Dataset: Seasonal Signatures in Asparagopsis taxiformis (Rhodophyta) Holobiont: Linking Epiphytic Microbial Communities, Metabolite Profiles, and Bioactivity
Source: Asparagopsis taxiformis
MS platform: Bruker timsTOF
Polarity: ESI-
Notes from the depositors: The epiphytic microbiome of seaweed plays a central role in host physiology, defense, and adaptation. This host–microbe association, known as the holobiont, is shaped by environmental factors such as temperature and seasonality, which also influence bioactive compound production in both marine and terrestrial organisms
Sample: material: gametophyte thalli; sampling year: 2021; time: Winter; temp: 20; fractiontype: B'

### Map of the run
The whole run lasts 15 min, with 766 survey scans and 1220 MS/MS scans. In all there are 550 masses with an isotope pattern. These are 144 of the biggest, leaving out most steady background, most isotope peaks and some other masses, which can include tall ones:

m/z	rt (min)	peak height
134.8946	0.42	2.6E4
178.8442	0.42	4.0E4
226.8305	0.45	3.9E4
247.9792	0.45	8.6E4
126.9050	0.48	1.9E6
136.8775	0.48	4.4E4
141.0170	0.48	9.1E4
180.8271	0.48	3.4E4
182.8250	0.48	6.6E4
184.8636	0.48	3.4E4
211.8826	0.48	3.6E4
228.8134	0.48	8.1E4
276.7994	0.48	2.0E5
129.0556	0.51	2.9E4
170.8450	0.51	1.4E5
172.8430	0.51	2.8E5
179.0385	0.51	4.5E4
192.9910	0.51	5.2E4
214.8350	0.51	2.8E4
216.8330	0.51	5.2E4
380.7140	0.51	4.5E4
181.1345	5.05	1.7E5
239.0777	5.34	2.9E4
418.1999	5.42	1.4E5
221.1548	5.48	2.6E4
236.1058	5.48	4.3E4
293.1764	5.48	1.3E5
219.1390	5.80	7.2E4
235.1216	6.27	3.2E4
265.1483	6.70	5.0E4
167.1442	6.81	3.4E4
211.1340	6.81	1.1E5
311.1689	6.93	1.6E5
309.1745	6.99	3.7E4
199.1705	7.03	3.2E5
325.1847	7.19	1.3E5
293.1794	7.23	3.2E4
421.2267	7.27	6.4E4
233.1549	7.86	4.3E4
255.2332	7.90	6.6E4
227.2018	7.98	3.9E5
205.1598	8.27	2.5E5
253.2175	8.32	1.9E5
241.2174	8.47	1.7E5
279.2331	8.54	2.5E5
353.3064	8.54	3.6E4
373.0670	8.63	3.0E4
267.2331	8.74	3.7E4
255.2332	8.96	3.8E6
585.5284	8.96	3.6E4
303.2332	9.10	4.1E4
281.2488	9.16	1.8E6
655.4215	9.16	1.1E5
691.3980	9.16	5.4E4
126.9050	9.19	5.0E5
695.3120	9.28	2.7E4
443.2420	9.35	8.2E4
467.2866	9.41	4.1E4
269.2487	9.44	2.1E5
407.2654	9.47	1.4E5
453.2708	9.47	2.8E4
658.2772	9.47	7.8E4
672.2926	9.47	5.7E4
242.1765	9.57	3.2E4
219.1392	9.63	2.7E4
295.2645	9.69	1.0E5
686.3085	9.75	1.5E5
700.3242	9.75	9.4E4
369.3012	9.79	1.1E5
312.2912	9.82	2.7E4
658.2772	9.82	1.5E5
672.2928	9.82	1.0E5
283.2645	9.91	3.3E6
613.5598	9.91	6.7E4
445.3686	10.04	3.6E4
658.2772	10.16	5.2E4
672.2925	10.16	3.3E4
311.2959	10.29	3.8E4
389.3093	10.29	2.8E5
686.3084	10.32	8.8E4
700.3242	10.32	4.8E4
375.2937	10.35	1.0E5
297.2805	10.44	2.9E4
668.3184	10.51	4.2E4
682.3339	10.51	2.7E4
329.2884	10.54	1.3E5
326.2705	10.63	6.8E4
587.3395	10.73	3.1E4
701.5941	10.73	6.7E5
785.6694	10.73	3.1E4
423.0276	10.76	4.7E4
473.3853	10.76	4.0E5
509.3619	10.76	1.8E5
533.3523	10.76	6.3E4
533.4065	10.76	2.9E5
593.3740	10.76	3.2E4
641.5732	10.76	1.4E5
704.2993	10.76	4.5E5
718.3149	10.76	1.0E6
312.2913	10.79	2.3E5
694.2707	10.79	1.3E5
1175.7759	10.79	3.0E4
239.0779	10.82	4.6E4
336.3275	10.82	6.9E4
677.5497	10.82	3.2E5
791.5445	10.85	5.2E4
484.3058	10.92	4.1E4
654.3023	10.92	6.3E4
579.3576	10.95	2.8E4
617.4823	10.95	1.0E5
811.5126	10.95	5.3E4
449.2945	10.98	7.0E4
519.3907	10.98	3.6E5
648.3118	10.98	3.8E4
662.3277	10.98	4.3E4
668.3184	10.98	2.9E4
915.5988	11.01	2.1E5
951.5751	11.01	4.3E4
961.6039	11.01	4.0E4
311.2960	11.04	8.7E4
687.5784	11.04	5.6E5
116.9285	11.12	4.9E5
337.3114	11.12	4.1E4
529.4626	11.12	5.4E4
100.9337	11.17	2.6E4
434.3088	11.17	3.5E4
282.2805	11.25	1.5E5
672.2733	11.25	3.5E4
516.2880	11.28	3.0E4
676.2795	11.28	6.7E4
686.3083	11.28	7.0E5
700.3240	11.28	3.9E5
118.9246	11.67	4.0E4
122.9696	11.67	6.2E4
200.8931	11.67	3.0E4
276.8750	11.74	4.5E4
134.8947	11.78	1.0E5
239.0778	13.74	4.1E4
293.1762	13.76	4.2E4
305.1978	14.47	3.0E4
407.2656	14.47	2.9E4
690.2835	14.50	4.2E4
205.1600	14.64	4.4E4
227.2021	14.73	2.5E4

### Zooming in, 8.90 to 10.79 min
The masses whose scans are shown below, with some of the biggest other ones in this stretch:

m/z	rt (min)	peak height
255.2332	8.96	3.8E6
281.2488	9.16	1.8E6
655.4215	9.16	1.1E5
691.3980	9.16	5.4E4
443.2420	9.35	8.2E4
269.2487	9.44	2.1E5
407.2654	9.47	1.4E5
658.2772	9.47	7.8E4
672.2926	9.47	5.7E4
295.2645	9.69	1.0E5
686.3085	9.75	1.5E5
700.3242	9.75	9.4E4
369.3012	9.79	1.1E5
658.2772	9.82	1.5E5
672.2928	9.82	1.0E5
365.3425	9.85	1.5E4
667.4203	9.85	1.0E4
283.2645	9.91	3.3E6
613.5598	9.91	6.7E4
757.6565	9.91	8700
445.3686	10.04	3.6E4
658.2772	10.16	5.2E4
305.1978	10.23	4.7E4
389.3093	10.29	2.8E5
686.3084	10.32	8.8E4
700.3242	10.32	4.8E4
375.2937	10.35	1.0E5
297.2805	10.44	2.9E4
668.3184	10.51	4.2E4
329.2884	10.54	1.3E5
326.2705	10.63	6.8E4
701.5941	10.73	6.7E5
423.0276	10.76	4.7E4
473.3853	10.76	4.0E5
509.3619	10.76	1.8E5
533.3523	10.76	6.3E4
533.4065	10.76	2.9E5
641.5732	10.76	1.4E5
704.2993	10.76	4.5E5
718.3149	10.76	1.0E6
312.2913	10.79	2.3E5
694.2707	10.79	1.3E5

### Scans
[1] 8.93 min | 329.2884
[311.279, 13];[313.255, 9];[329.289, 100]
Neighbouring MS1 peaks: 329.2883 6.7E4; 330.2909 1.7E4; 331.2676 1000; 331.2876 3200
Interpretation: Best ion formula, uncertain: C20H41OS-. This scan alone may not settle the call.

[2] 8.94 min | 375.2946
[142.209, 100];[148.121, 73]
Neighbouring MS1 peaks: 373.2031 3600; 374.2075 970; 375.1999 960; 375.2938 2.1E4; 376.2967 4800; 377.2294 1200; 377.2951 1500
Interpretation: Best ion formula, uncertain: C21H43O3S-. Another ion of the same compound would help confirm this. Much of the strong signal is not assigned to this ion.

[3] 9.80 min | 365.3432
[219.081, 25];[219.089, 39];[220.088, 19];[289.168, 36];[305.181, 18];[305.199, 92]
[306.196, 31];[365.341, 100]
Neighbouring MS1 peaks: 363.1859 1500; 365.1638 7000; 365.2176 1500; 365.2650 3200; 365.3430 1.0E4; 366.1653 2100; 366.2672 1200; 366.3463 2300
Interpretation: Best ion formula, uncertain: C24H45O2-. Much of the strong signal is not assigned to this ion. The spectrum may be mixed.

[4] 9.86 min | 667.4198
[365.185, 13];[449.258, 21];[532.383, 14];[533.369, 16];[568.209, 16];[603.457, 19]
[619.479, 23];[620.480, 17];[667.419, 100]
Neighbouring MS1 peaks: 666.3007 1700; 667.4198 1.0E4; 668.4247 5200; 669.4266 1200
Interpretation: Best ion formula, uncertain: C40H59O8-. This scan alone may not settle the call.

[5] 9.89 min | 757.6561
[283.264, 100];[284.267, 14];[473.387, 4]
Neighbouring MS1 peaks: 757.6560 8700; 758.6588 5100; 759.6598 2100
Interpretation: Candidate ion formulas, none certain: C45H89O8- 0.60. Under C45H89O8-: assigned ions: 473.387 C27H53O6-, 283.264 C18H35O2-. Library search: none.

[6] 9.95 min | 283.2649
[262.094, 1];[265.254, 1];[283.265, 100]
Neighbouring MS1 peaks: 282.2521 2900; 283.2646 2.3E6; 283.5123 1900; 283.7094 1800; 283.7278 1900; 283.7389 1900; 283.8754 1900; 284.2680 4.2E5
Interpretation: C18H35O2-; most likely C18H36O2 as [M-H]-. No structure assigned. Confidence 0.78. Likely class: Fatty Acyls. This scan alone may not settle the call.
Fragment ions:
  m/z 283.265 C18H35O2- (precursor)
  m/z 265.254 C18H33O- (H2O lost)

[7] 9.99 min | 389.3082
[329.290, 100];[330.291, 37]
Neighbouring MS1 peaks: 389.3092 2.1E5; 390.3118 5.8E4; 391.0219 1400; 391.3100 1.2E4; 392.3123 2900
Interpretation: Ion formula C25H41O3-; adduct and structure open. This scan alone may not settle the call. Much of the strong signal is not assigned to this ion.

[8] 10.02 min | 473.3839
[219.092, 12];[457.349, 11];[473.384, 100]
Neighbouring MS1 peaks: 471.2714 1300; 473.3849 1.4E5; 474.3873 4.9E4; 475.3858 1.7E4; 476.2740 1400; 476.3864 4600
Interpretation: Best ion formula, uncertain: C27H53O6-. Another ion of the same compound would help confirm this.

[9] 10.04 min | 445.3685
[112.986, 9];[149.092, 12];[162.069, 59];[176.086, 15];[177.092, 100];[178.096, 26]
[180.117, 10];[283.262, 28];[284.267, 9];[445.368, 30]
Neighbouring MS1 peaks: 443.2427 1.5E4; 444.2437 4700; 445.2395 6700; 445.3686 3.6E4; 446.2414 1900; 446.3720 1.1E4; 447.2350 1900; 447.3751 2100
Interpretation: [M-H]- of C29H50O3; a weak lead is Tocopherylquinone, CC1=C(C)C(=O)C(CCC(C)(O)CCCC(C)CCCC(C)CCCC(C)C)=C(C)C1=O or something close to it. This scan alone may not settle the call. Confidence 0.51.
Fragment ions:
  m/z 445.368 C29H49O3- (precursor)
  m/z 177.092 C11H13O2-
  m/z 162.069 C10H10O2-•

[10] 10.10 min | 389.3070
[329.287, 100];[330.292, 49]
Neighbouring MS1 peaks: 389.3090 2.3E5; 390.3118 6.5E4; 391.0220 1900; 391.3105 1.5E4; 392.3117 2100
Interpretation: Best ion formula, uncertain: C25H41O3-. This scan alone may not settle the call.

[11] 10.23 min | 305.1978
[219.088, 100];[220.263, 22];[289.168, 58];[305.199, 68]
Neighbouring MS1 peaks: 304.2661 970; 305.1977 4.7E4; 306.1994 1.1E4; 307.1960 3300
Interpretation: Best ion formula, uncertain: C15H29O6-. This scan alone may not settle the call. Confidence 0.79.
Fragment ions:
  m/z 305.199 C15H29O6- (precursor)
  m/z 219.088 C9H15O6- (C6H14 lost)

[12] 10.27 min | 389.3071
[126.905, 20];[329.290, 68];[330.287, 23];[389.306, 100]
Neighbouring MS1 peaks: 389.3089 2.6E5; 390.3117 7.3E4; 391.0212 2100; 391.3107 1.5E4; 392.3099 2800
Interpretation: Ion formula C25H41O3-; adduct and structure open. This scan alone may not settle the call. Much of the strong signal is not assigned to this ion.

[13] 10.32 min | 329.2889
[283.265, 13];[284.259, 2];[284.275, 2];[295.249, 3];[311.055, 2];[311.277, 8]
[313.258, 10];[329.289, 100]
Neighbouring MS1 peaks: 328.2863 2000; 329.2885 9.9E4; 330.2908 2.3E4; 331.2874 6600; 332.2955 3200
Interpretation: Best ion formula, uncertain: C20H41OS-. This scan alone may not settle the call.

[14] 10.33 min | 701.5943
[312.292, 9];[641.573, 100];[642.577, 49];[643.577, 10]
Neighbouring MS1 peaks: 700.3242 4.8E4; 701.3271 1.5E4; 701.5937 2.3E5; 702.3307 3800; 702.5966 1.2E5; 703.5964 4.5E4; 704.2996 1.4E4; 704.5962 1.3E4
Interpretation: Best ion formula, uncertain: C41H81O8-. Another ion of the same compound would help confirm this. Confidence 0.73.
Fragment ions:
  m/z 641.573 C39H77O6- (C2H4O2 lost)

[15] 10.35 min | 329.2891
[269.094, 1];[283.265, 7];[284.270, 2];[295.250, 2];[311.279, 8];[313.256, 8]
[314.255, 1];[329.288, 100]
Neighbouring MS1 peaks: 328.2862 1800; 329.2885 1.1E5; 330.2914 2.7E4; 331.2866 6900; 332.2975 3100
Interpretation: Best ion formula, uncertain: C20H41OS-. This scan alone may not settle the call. Confidence 0.70.
Fragment ions:
  m/z 329.288 C20H41OS- (precursor)
  m/z 313.256 C19H37OS- (CH4 lost)
  m/z 311.279 C20H39S- (H2O lost)

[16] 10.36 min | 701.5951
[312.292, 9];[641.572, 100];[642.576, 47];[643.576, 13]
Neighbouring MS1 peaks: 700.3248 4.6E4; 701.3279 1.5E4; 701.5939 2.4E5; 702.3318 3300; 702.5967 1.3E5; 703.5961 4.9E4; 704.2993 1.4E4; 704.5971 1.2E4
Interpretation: Best ion formula, uncertain: C41H81O8-. Another ion of the same compound would help confirm this. Confidence 0.69.
Fragment ions:
  m/z 641.572 C39H77O6- (C2H4O2 lost)

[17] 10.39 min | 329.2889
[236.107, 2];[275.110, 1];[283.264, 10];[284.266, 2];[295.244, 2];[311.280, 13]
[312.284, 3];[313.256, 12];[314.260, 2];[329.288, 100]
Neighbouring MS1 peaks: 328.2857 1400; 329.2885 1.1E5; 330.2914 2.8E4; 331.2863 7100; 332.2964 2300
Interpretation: Best ion formula, uncertain: C20H41OS-. This scan alone may not settle the call.

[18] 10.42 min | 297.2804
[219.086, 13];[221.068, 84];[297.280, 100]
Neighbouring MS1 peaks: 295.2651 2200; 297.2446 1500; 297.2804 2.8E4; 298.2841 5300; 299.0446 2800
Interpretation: Best ion formula, uncertain: C19H37O2-.

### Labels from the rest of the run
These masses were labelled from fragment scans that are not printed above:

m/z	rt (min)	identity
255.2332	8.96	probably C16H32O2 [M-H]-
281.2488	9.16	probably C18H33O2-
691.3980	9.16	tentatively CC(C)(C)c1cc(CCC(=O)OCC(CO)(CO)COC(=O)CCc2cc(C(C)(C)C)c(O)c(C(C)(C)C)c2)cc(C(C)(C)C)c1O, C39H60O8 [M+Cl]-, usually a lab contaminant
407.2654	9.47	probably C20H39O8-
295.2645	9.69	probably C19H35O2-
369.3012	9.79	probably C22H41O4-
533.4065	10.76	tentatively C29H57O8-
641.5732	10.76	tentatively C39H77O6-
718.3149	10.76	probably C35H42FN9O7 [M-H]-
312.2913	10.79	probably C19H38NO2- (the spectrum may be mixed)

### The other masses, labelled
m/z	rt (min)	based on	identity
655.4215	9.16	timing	probably [M-H]- of the molecule that gives 691.3980 (C39H60O8), usually a lab contaminant
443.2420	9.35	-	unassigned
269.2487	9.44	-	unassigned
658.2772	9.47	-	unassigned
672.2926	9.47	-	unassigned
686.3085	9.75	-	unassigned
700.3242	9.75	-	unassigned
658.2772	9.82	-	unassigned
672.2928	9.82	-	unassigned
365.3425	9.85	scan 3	tentatively C24H45O2- (the spectrum may be mixed)
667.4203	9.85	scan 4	tentatively C40H59O8-
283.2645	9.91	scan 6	probably C18H36O2 [M-H]-
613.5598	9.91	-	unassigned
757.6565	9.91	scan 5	unassigned
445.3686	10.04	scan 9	tentatively Tocopherylquinone or an isomer, C29H50O3 [M-H]-
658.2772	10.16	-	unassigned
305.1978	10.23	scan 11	tentatively C15H29O6-
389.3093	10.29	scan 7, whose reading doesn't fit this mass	unassigned
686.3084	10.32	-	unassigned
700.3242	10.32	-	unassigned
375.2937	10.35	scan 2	tentatively C21H43O3S- (the spectrum may be mixed)
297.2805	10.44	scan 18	tentatively C19H37O2-
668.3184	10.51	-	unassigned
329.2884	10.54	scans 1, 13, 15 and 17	tentatively C20H41OS-
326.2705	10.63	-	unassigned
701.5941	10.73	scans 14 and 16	tentatively C41H81O8-
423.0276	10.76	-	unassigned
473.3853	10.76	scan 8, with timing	probably [M-H]- of the molecule that gives 533.4065 (tentatively C27H54O6)
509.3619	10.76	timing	probably [M+Cl]- of the molecule that gives 533.4065 (tentatively C27H54O6)
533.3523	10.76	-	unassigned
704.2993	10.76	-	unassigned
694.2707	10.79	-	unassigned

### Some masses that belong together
- At 9.16 min, 2 masses probably come from one molecule, tentatively CC(C)(C)c1cc(CCC(=O)OCC(CO)(CO)COC(=O)CCc2cc(C(C)(C)C)c(O)c(C(C)(C)C)c2)cc(C(C)(C)C)c1O (C39H60O8), usually a lab contaminant: 691.3980 [M+Cl]- and 655.4215 [M-H]-.
- At 10.76 min, 3 masses probably come from one molecule, C27H54O6: 533.4065 [M+CH3COO]-, 473.3853 [M-H]- and 509.3619 [M+Cl]-.